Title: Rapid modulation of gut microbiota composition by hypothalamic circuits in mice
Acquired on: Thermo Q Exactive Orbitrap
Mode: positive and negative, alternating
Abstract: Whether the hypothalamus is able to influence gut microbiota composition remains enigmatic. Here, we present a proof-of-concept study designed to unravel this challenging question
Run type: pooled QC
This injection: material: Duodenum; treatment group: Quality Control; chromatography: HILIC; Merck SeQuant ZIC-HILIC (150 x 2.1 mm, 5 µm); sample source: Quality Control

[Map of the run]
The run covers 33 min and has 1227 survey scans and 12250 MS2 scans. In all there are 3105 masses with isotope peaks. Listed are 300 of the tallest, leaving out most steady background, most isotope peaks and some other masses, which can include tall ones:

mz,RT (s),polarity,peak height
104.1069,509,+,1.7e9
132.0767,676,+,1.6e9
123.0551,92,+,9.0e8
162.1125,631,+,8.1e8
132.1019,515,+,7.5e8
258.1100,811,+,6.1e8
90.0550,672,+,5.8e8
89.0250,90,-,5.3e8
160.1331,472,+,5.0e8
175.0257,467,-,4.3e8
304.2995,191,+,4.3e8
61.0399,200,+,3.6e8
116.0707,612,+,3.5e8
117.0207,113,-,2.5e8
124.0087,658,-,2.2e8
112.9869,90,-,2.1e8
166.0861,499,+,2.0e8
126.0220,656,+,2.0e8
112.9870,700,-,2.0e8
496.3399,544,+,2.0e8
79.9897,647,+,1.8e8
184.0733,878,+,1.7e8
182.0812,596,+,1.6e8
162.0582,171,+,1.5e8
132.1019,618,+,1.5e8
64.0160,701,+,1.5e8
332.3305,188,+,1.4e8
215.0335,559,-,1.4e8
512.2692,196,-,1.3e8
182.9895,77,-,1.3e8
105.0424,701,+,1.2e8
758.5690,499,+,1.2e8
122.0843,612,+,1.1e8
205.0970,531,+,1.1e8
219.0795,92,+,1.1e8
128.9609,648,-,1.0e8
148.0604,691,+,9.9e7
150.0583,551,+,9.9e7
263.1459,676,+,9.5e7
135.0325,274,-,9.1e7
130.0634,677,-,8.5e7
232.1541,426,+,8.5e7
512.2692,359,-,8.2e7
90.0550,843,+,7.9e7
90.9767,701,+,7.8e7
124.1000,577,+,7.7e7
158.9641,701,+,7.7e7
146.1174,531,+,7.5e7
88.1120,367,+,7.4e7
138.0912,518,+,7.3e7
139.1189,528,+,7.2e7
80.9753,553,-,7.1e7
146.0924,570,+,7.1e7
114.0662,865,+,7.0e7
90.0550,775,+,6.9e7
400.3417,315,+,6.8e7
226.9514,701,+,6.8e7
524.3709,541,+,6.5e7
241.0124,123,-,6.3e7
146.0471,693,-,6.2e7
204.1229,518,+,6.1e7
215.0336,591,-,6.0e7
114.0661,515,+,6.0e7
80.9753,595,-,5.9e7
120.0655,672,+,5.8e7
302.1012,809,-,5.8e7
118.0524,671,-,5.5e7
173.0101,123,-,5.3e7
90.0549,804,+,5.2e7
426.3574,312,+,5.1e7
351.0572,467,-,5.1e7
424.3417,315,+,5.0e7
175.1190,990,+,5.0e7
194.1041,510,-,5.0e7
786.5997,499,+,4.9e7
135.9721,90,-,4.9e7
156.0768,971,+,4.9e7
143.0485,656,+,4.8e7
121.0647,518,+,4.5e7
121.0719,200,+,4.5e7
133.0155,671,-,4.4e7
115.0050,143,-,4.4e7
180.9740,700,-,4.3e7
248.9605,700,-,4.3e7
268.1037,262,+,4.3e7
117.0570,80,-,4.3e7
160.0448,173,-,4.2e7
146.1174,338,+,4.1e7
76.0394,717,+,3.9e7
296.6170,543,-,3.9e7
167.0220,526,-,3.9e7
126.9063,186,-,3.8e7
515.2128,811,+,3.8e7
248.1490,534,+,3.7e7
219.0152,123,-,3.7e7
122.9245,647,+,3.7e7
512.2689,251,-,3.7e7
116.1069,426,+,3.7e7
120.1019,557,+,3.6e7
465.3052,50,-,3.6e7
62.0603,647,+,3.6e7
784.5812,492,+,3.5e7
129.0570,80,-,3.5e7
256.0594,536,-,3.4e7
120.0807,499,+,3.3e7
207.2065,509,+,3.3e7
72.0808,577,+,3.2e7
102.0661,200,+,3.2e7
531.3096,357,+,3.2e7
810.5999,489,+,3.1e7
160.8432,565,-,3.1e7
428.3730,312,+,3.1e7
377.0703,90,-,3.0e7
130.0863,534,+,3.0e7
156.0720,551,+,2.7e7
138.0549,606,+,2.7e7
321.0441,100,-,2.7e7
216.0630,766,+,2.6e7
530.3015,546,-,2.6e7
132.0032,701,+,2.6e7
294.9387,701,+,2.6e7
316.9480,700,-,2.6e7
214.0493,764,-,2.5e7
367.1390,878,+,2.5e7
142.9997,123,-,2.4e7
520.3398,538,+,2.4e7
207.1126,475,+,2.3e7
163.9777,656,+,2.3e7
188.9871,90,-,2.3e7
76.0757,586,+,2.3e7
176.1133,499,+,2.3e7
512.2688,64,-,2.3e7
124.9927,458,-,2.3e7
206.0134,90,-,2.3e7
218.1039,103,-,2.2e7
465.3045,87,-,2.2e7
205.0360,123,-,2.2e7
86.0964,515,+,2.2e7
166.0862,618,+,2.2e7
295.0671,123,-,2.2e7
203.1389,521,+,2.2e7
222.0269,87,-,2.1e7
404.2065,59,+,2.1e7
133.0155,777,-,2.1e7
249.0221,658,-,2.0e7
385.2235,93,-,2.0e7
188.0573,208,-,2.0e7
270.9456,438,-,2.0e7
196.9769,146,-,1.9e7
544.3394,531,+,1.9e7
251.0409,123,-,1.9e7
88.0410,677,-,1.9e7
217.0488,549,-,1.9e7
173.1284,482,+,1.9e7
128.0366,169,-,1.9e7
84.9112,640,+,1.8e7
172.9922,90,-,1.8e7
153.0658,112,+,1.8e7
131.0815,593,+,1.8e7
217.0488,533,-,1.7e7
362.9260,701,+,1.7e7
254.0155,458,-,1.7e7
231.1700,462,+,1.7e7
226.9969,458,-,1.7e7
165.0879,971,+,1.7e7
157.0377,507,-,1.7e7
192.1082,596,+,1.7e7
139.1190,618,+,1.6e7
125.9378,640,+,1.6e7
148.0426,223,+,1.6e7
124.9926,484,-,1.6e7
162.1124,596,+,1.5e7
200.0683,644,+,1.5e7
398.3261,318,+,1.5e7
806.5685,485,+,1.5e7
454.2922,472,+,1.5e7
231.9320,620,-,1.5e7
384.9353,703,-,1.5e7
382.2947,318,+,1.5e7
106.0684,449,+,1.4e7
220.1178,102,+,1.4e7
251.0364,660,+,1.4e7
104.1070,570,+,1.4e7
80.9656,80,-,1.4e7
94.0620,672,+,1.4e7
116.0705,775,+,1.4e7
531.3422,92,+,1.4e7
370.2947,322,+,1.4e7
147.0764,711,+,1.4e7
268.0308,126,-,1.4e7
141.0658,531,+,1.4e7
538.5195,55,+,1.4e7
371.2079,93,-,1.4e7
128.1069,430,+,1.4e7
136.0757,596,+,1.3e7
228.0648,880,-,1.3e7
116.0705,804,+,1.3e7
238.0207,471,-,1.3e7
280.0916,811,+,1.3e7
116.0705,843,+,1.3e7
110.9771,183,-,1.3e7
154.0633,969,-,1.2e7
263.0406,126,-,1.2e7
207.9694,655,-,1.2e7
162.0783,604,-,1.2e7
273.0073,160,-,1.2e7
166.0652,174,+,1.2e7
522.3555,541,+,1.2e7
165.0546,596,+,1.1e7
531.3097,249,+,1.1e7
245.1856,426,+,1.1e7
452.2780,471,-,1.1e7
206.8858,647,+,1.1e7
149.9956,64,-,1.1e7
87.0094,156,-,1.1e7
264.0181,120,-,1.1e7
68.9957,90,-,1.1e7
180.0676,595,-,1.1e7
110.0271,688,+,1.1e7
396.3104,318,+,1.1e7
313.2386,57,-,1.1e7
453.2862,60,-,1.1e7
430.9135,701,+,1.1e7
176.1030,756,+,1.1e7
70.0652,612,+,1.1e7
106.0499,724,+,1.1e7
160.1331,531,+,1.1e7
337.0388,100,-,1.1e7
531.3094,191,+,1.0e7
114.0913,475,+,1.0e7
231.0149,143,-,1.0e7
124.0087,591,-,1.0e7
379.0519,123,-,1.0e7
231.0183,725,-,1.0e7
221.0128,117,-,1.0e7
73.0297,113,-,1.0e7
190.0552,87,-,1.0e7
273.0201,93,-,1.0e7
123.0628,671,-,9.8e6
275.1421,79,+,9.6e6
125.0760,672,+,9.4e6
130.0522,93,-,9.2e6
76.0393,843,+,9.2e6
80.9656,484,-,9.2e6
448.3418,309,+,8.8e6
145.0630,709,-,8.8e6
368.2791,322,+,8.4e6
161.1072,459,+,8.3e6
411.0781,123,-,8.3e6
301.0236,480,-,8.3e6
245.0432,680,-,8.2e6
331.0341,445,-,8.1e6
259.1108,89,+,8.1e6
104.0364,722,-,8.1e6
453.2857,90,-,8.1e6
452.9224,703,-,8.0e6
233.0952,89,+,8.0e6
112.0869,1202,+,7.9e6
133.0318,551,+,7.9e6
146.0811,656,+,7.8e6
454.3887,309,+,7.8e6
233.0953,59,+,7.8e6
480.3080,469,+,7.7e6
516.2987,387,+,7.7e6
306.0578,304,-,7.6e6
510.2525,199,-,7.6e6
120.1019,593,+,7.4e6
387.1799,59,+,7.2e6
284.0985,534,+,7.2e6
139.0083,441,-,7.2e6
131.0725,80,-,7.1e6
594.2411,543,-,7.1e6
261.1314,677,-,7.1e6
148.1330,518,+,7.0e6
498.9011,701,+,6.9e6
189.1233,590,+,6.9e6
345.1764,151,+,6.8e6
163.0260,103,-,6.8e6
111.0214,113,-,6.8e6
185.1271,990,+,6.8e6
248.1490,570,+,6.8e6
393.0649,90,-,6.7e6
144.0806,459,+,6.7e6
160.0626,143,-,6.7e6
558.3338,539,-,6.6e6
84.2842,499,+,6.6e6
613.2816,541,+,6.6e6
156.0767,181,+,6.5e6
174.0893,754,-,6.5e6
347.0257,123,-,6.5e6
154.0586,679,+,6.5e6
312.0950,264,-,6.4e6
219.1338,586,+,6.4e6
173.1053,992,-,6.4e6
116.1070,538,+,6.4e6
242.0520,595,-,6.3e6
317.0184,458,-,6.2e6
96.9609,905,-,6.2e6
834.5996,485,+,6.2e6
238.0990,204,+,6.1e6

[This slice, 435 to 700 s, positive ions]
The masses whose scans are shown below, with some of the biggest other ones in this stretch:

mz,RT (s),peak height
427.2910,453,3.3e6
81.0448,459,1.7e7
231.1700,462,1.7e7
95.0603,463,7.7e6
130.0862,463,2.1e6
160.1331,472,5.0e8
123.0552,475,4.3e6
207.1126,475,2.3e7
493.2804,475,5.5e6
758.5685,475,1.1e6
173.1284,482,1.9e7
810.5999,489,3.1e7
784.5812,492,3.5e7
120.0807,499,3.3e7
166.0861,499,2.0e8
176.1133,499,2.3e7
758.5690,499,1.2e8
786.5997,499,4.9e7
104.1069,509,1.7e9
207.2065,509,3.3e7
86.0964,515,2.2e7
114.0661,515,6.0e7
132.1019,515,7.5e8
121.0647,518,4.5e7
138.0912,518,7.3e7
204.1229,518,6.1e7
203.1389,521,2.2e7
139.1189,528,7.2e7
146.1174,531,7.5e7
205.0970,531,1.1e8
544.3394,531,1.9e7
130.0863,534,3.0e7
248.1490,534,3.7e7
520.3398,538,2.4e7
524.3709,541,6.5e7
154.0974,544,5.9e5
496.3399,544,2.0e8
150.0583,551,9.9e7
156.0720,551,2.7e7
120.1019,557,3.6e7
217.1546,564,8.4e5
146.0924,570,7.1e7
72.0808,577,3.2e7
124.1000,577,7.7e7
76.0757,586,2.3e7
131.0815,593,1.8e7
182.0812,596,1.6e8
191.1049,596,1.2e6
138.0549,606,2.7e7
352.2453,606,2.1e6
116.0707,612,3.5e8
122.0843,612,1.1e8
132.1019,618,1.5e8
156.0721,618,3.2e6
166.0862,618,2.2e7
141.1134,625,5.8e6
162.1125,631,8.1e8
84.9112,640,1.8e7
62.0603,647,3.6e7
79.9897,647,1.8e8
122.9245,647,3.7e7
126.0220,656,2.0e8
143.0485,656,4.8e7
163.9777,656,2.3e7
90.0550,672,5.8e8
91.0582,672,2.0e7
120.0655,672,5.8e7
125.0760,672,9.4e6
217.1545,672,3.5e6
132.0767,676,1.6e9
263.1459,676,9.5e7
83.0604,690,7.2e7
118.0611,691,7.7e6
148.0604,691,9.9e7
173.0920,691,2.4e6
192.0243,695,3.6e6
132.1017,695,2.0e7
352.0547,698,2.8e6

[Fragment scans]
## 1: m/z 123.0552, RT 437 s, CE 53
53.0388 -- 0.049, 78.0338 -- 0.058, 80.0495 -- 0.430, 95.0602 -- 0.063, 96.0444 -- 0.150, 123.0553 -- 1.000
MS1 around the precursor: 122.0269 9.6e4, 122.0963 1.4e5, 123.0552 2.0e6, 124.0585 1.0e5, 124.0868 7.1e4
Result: [M+H]+ of Nicotinamide (C6H6N2O); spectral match. c1ccncc1C(N)=O. Class: Organoheterocyclic compounds > Pyridines and derivatives.
Annotated peaks:
  53.0388 = C4H5+ (C2H2N2O lost)
  78.0338 = C5H4N+ (CH3NO lost)
  80.0495 = C5H6N+ (HNCO lost)
  96.0444 = C5H6NO+ (HCN lost)
  123.0553 = precursor

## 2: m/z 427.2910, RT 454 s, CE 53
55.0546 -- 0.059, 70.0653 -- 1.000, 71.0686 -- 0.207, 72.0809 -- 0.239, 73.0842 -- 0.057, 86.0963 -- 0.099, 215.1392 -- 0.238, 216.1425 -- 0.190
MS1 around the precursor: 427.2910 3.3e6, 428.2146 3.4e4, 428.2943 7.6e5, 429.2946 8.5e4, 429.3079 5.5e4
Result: C21H39N4O5+; most likely C21H38N4O5 as [M+H]+. No structure assigned. (p = 0.98). Likely class: Polypeptides.
Annotated peaks:
  55.0546 = C4H7+
  70.0653 = C4H8N+
  72.0809 = C4H10N+
  86.0963 = C5H12N+
  215.1392 = C10H19N2O3+
Candidates for C21H38N4O5 [M+H]+, with the chance of each:
  CC(C)CC(NC(=O)C(N)C(C)C)C(=O)N1CCCC1C(=O)NC(C(=O)O)C(C)C, p=0.07
  CCC(C)C(NC(=O)C(N)C(C)C)C(=O)N1CCCC1C(=O)NC(C(=O)O)C(C)C (in silico), p=0.06
  CC(C)CC(N)C(=O)NC(C(=O)N1CCCC1C(=O)NC(C(=O)O)C(C)C)C(C)C (in silico), p=0.04
  CCC(C)C(N)C(=O)NC(C(=O)N1CCCC1C(=O)NC(C(=O)O)C(C)C)C(C)C (in silico), p=0.03
  none of these, p=0.80

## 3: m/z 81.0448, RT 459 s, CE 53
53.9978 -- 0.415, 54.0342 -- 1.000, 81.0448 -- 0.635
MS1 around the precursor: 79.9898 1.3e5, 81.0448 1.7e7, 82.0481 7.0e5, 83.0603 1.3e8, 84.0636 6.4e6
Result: C4H5N2+; most likely C4H4N2 as [M+H]+. No structure assigned. (p = 0.90).
Annotated peaks:
  54.0342 = C3H4N+ (HCN lost)
  81.0448 = precursor

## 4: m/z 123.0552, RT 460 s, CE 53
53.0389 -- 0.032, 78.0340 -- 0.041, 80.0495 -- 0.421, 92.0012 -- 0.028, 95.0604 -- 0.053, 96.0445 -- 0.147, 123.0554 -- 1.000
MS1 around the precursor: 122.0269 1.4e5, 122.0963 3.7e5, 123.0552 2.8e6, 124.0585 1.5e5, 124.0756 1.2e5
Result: Nicotinamide, C6H6N2O, [M+H]+, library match (level 2). SMILES c1ncccc1C(N)=O. Class: Organoheterocyclic compounds / Pyridines and derivatives.
Annotated peaks:
  53.0389 = C4H5+ (C2H2N2O lost)
  78.0340 = C5H4N+ (CH3NO lost)
  80.0495 = C5H6N+ (HNCO lost)
  96.0445 = C5H6NO+ (HCN lost)
  123.0554 = precursor

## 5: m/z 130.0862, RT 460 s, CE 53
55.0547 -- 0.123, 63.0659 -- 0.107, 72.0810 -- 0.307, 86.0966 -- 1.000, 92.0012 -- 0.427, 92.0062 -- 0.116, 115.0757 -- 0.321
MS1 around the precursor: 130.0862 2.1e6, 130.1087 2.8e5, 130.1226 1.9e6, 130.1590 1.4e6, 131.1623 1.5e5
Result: The ion is C6H12NO2+. (p = 1.00).
Annotated peaks:
  55.0547 = C4H7+ (C2H5NO2 lost)
  72.0810 = C4H10N+ (C2H2O2 lost)
  86.0966 = C5H12N+ (CO2 lost)

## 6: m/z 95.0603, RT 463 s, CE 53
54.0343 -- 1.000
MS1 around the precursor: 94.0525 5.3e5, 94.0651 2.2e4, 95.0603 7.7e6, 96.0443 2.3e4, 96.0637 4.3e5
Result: The ion is C5H7N2+. (p = 1.00).
Annotated peaks:
  54.0343 = C3H4N+ (C2H3N lost)

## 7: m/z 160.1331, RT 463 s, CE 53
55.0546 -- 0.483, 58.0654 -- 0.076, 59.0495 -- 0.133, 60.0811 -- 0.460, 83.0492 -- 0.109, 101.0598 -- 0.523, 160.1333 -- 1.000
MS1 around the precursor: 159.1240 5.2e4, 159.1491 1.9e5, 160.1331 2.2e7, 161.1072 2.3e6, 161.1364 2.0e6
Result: The ion is C8H18NO2+. (p = 1.00).
Annotated peaks:
  55.0546 = C4H7+ (C4H11NO2 lost)
  58.0654 = C3H8N+ (C5H10O2 lost)
  59.0495 = C3H7O+ (C5H11NO lost)
  60.0811 = C3H10N+ (C5H8O2 lost)
  83.0492 = C5H7O+
  101.0598 = C5H9O2+ (C3H9N lost)
  160.1333 = precursor

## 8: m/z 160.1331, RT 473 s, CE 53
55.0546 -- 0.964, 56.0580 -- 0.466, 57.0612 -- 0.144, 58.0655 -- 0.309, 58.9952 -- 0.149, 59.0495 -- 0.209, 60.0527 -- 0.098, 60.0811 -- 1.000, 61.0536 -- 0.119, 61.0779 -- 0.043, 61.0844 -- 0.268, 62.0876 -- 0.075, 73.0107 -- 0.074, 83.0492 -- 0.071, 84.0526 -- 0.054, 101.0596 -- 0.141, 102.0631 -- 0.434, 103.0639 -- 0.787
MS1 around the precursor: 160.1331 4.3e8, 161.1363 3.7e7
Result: The ion is C8H18NO2+. (p = 1.00).
Annotated peaks:
  55.0546 = C4H7+ (C4H11NO2 lost)
  58.0655 = C3H8N+ (C5H10O2 lost)
  59.0495 = C3H7O+ (C5H11NO lost)
  60.0811 = C3H10N+ (C5H8O2 lost)
  83.0492 = C5H7O+
  101.0596 = C5H9O2+ (C3H9N lost)

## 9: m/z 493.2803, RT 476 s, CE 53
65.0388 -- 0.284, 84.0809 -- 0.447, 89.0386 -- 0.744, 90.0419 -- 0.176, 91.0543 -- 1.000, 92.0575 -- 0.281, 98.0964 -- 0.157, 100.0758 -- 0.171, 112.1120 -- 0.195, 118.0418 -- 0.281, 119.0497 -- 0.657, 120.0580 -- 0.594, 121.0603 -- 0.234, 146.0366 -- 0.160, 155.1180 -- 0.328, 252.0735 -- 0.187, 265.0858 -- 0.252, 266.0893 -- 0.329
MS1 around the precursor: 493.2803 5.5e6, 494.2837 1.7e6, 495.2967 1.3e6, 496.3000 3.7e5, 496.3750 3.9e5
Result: The ion is C28H37N4O4+. (p = 0.96).
Annotated peaks:
  65.0388 = C5H5+
  84.0809 = C5H10N+
  89.0386 = C7H5+
  91.0543 = C7H7+
  98.0964 = C6H12N+
  100.0758 = C5H10NO+
  112.1120 = C7H14N+
  118.0418 = C8H6O+•
  119.0497 = C8H7O+
  120.0580 = C8H8O+•
  146.0366 = C9H6O2+•
  155.1180 = C8H15N2O+
  265.0858 = C17H13O3+

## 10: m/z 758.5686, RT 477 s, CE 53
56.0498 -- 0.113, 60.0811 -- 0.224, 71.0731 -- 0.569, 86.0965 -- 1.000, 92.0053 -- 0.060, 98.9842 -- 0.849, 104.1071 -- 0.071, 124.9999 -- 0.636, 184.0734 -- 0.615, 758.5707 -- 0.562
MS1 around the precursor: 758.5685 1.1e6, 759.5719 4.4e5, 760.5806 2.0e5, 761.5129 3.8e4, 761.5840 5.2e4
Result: phosphatidylcholine; PC 34:2; C42H80NO8P; [M+H]+.
Annotated peaks:
  56.0498 = C3H6N+
  60.0811 = C3H10N+
  86.0965 = C5H12N+
  98.9842 = H4O4P+
  104.1071 = C5H14NO+
  124.9999 = C2H6O4P+
  184.0734 = C5H15NO4P+
  758.5707 = precursor

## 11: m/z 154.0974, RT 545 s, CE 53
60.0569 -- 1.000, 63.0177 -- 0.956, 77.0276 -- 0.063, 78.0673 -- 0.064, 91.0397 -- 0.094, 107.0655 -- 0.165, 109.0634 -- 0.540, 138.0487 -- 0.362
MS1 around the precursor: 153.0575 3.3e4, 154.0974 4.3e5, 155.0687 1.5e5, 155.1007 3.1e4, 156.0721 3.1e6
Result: [M+H]+ of C7H11N3O, probably N-Acetylhistamine, CC(=O)NCCc1c[nH]cn1. This scan alone may not settle the call. (p = 0.82).
Annotated peaks:
  109.0634 = C5H7N3+•
Candidates for C7H11N3O [M+H]+, with the chance of each:
  N-Acetylhistamine, CC(=O)NCCc1c[nH]cn1, p=0.82
  none of these, p=0.18

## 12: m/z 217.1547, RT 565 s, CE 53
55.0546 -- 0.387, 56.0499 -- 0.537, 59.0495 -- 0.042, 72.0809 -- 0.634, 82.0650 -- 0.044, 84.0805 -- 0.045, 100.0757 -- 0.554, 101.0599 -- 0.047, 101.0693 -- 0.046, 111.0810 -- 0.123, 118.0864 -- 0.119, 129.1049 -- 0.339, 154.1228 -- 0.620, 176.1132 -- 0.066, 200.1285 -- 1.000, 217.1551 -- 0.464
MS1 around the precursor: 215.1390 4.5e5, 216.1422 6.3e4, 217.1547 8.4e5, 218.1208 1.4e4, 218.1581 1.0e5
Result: [M+H]+ of C10H20N2O3; best candidate, uncertain: 2-(5-aminopentanoylamino)-3-methylbutanoic acid, CC(C)C(NC(=O)CCCCN)C(=O)O. (p = 0.61). Likely class: Carboxylic acids and derivatives.
Annotated peaks:
  55.0546 = C4H7+ (C6H14N2O3 lost)
  56.0499 = C3H6N+ (C7H15NO3 lost)
  59.0495 = C3H7O+ (C7H14N2O2 lost)
  72.0809 = C4H10N+ (C6H11NO3 lost)
  82.0650 = C5H8N+ (C5H13NO3 lost)
  84.0805 = C5H10N+ (C5H11NO3 lost)
  100.0757 = C5H10NO+ (C5H11NO2 lost)
  101.0599 = C5H9O2+ (C5H12N2O lost)
  111.0810 = C7H11O+ (C3H10N2O2 lost)
  118.0864 = C5H12NO2+ (C5H9NO lost)
  154.1228 = C9H16NO+ (CH5NO2 lost)
  200.1285 = C10H18NO3+ (NH3 lost)
  217.1551 = precursor
Candidates for C10H20N2O3 [M+H]+, with the chance of each:
  2-(5-aminopentanoylamino)-3-methylbutanoic acid, CC(C)C(NC(=O)CCCCN)C(=O)O, p=0.61
  2-(5-aminopentanoylamino)pentanoic acid, CCCC(NC(=O)CCCCN)C(=O)O, p=0.05
  none of these, p=0.34

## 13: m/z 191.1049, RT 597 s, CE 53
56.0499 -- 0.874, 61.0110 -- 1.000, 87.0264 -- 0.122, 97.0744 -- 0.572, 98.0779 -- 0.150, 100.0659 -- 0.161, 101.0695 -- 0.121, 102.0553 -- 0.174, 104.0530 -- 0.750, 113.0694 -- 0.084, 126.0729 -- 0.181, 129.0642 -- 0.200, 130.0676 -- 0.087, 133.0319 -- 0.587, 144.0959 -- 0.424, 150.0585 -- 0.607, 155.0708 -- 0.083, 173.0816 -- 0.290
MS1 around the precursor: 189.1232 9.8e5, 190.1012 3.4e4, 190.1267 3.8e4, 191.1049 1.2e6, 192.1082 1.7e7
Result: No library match. Formula: undetermined. Low-mass fragments fit 102.0553 C4H8NO2+, 56.0499 C3H6N+.

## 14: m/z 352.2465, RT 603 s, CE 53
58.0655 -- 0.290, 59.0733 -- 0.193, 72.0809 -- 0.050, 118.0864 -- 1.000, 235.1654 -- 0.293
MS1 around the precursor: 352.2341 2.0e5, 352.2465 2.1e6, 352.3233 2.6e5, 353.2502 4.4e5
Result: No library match. Formula: undetermined. Low-mass fragments fit 118.0864 C5H12NO2+, 72.0809 C4H10N+, 58.0655 C3H8N+.

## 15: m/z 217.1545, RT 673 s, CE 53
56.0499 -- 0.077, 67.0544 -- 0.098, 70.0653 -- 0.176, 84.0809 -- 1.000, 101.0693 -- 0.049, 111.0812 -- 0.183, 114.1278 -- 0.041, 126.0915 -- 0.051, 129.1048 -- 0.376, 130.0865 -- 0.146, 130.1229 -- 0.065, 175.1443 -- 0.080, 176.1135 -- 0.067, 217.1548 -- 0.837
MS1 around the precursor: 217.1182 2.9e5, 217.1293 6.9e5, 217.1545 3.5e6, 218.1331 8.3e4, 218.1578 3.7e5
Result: [M+H]+ of C10H20N2O3; best candidate, uncertain: N2-acetyl,N6,N6-dimethyllysine, CC(=O)NC(CCCCN(C)C)C(=O)O. (p = 0.66). Likely class: Carboxylic acids and derivatives.
Annotated peaks:
  56.0499 = C3H6N+ (C7H15NO3 lost)
  67.0544 = C5H7+ (C5H14N2O3 lost)
  70.0653 = C4H8N+ (C6H13NO3 lost)
  84.0809 = C5H10N+ (C5H11NO3 lost)
  111.0812 = C7H11O+ (C3H10N2O2 lost)
  114.1278 = C7H16N+ (C3H5NO3 lost)
  126.0915 = C7H12NO+ (C3H9NO2 lost)
  130.0865 = C6H12NO2+ (C4H9NO lost)
  130.1229 = C7H16NO+ (C3H5NO2 lost)
  175.1443 = C8H19N2O2+ (C2H2O lost)
  217.1548 = precursor
Candidates for C10H20N2O3 [M+H]+, with the chance of each:
  N2-acetyl,N6,N6-dimethyllysine, CC(=O)NC(CCCCN(C)C)C(=O)O, p=0.66
  none of these, p=0.34

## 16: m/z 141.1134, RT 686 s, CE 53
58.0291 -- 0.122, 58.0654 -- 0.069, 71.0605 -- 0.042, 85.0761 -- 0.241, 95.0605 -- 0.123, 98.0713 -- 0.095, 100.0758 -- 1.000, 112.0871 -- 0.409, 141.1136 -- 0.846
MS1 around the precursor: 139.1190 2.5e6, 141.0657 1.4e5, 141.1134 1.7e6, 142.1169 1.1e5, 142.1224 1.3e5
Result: The ion is C6H13N4+.

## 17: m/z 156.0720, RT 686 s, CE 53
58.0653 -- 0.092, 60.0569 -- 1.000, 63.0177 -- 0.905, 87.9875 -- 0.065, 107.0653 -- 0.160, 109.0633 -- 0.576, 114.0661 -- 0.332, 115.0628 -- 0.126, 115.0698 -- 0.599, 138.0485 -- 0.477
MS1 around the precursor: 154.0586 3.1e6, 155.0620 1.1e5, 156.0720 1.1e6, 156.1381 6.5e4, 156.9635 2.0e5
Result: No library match. Formula: undetermined.

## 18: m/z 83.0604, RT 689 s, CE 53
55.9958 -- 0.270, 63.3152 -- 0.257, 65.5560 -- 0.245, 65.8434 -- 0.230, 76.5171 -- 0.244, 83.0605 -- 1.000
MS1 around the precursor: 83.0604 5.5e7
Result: The ion is C4H7N2+. This scan alone may not settle the call. Much of the strong signal is not assigned to this ion.

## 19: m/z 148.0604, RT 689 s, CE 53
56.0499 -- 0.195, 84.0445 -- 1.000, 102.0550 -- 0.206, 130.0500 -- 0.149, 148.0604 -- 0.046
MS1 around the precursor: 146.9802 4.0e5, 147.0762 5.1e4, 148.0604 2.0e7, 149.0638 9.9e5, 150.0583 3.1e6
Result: C5H9NO4, seen as [M+H]+; assigned to glutamic acid, NC(CCC(=O)O)C(=O)O. (p = 0.93). Likely class: Carboxylic acids and derivatives.
Annotated peaks:
  56.0499 = C3H6N+ (C2H4O4 lost)
  84.0445 = C4H6NO+ (CH2O2 + H2O lost)
  102.0550 = C4H8NO2+ (CH2O2 lost)
  130.0500 = C5H8NO3+ (H2O lost)
  148.0604 = precursor
Candidates for C5H9NO4 [M+H]+, with the chance of each:
  glutamic acid, NC(CCC(=O)O)C(=O)O, p=0.93
  none of these, p=0.07

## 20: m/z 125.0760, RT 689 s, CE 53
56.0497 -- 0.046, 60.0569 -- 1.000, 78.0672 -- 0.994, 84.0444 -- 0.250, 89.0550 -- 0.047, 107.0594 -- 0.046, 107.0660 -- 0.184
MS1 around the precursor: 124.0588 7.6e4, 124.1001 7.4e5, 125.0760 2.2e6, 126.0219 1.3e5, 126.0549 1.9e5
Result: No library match. Formula: undetermined. Neutral losses: H2O to 107.0660.

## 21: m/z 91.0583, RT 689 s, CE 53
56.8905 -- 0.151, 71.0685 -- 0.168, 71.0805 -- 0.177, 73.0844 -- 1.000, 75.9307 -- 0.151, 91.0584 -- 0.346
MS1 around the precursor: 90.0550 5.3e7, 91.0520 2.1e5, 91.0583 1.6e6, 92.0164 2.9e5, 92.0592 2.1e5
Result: The ion is C3H8NO2+. The selected precursor is its M+1 isotope peak.

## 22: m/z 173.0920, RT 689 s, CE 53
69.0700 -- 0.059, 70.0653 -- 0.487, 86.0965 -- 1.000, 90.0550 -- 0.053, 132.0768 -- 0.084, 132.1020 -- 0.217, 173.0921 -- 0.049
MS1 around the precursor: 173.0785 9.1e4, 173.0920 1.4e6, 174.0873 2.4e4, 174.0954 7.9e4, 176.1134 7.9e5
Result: C7H13N2O3+; most likely C7H12N2O3 as [M+H]+. No structure assigned. (p = 0.78).
Annotated peaks:
  69.0700 = C5H9+ (C2H4N2O3 lost)
  70.0653 = C4H8N+ (C3H5NO3 lost)
  86.0965 = C5H12N+ (C2HNO3 lost)
  90.0550 = C3H8NO2+ (C4H5NO lost)
  173.0921 = precursor

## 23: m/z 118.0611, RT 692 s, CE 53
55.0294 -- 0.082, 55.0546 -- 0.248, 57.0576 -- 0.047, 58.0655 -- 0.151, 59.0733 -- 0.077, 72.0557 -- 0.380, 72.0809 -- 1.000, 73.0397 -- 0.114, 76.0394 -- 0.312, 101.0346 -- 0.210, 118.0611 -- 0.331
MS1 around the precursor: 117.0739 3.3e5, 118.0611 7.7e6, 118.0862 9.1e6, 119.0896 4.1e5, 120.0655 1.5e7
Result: C3H8N3O2+; most likely C3H7N3O2 as [M+H]+. No structure assigned. The spectrum may be mixed.

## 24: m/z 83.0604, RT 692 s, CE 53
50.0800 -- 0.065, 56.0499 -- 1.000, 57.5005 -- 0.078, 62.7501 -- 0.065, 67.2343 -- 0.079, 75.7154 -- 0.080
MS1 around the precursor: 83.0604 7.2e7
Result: C4H7N2+; most likely C4H6N2 as [M+H]+. No structure assigned. This scan alone may not settle the call. (p = 0.82).
Annotated peaks:
  56.0499 = C3H6N+ (HCN lost)
Candidates for C4H6N2 [M+H]+, with the chance of each:
  Fomepizole, Cc1cn[nH]c1, p=0.25
  1-Methylimidazole, Cn1ccnc1, p=0.05
  4-methylimidazole, Cc1cnc[nH]1, p=0.05
  none of these, p=0.65

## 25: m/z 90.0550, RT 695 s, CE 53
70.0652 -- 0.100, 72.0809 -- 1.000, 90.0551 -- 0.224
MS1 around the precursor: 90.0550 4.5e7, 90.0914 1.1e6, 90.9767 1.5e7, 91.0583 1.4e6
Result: The ion is C3H8NO2+. May be an in-source fragment. Much of the strong signal is not assigned to this ion.

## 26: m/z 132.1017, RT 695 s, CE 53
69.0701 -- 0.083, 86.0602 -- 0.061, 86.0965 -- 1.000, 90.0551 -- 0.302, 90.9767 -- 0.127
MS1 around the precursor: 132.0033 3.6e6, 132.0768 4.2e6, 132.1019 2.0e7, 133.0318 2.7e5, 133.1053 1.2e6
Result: Tentatively Leucine, CC(C)CC(N)C(=O)O or a related isomer (C6H13NO2, [M+H]+). (p = 0.55). Likely class: Carboxylic acids and derivatives.
Annotated peaks:
  69.0701 = C5H9+ (CH5NO2 lost)
  86.0602 = C4H8NO+ (C2H6O lost)
  86.0965 = C5H12N+ (CH2O2 lost)
  90.0551 = C3H8NO2+ (C3H6 lost)

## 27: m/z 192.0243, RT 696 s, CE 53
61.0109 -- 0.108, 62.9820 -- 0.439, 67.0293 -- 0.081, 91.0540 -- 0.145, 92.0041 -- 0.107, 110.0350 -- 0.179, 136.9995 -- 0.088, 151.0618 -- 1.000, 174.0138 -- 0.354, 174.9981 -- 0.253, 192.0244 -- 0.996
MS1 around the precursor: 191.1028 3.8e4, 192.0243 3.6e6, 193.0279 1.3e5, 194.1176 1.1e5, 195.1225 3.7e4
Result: Comes out with scan 19, and together they fit one molecule, C5H9NO4, as [M+H]+ there and [M+2Na-H]+ here. Without that clue: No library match. Formula: undetermined. Neutral losses: NH3 to 174.9981, H2O to 174.0138, C5H7NO3 to 62.9820. Low-mass fragments fit 67.0293 C3H3N2+.

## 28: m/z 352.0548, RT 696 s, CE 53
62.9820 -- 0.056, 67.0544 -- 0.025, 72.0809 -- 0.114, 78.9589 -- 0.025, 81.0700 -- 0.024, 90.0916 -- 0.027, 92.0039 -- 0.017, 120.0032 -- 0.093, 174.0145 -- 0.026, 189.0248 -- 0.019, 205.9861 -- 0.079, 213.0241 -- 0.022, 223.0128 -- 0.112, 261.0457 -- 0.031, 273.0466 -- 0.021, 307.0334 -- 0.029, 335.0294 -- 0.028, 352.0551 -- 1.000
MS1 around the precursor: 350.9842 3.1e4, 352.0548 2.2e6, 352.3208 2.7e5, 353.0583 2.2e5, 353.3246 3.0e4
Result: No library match. Formula: undetermined. Neutral losses: NH3 to 335.0294, CH3NO to 307.0334, C5H7NO3 to 223.0128. Low-mass fragments fit 90.0916 C4H12NO+, 81.0700 C6H9+, 72.0809 C4H10N+, 67.0544 C5H7+.

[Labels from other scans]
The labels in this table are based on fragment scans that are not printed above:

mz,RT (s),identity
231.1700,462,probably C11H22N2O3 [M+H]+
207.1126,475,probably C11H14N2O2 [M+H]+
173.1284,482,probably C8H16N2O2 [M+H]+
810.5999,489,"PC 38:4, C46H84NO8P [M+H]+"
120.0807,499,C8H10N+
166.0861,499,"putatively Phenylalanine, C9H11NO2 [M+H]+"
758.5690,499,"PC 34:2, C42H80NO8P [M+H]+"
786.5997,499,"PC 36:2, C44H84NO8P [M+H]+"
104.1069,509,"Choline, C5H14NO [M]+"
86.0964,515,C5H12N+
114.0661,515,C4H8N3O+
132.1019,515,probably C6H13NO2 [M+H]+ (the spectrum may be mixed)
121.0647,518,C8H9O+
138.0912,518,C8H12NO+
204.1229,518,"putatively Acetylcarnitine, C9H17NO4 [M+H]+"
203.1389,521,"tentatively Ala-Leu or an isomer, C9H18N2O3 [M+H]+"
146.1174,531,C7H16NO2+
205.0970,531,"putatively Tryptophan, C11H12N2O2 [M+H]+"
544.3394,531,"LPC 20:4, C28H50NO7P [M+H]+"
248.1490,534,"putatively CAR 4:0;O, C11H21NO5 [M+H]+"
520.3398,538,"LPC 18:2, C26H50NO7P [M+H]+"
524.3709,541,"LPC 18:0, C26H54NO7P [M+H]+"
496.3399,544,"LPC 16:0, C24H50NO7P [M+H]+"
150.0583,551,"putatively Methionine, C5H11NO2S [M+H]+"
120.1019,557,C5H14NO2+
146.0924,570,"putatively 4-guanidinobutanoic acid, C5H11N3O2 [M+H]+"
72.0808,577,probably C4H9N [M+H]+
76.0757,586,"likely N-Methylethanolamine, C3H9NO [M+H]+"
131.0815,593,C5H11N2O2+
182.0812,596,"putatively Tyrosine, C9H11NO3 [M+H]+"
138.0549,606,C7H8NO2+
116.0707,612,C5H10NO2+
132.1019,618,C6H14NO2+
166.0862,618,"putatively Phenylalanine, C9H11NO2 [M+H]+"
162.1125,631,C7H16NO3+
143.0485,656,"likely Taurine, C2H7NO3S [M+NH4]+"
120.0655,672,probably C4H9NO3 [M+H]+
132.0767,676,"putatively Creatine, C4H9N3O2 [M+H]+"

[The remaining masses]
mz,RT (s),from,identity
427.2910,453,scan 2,probably C21H38N4O5 [M+H]+
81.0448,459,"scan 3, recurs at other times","probably C4H4N2 [M+H]+ (perhaps background, or a peak's tail)"
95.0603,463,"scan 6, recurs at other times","C5H7N2+ (perhaps background, or a peak's tail)"
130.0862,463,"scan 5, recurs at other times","C6H12NO2+ (perhaps background, or a peak's tail)"
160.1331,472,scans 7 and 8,C8H18NO2+
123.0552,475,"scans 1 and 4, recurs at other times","putatively Nicotinamide, C6H6N2O [M+H]+ (perhaps background, or a peak's tail)"
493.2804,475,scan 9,C28H37N4O4+
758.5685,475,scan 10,"PC 34:2, C42H80NO8P [M+H]+"
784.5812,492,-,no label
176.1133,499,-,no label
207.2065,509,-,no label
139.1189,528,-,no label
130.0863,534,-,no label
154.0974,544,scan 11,"likely N-Acetylhistamine, C7H11N3O [M+H]+"
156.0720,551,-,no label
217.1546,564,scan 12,"tentatively 2-(5-aminopentanoylamino)-3-methylbutanoic acid, C10H20N2O3 [M+H]+"
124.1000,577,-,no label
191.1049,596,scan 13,no label
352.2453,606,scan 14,no label
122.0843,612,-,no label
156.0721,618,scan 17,no label
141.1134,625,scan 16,probably C6H13N4+
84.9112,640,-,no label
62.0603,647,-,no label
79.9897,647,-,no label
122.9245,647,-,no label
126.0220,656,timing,probably [M+H]+ of the molecule that gives 143.0485 (likely Taurine)
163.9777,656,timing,probably [M+K]+ of the molecule that gives 143.0485 (likely Taurine)
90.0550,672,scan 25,probably C3H8NO2+ (the spectrum may be mixed)
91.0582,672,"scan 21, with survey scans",probably an isotope peak of 90.0550
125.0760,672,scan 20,no label
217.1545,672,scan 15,"tentatively N2-acetyl,N6,N6-dimethyllysine, C10H20N2O3 [M+H]+"
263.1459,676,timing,probably [2M+H]+ of the molecule that gives 132.0767 (putatively Creatine)
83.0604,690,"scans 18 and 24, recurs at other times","probably C4H6N2 [M+H]+ (perhaps background, or a peak's tail)"
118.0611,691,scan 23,probably C3H7N3O2 [M+H]+ (the spectrum may be mixed)
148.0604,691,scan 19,"glutamic acid, C5H9NO4 [M+H]+"
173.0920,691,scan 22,probably C7H12N2O3 [M+H]+
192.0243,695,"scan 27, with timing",probably [M+2Na-H]+ of the molecule that gives 148.0604 (glutamic acid)
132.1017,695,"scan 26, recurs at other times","tentatively Leucine or an isomer, C6H13NO2 [M+H]+ (perhaps background, or a peak's tail)"
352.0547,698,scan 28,no label

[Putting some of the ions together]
- At 656 s, 3 masses probably come from one molecule, likely Taurine (C2H7NO3S): 143.0485 [M+NH4]+, 126.0220 [M+H]+ and 163.9777 [M+K]+.
- At 676 s, 2 masses probably come from one molecule, putatively Creatine (C4H9N3O2): 132.0767 [M+H]+ and 263.1459 [2M+H]+.
- At 691 s, 2 masses probably come from one molecule, glutamic acid (C5H9NO4): 148.0604 [M+H]+ and 192.0243 [M+2Na-H]+.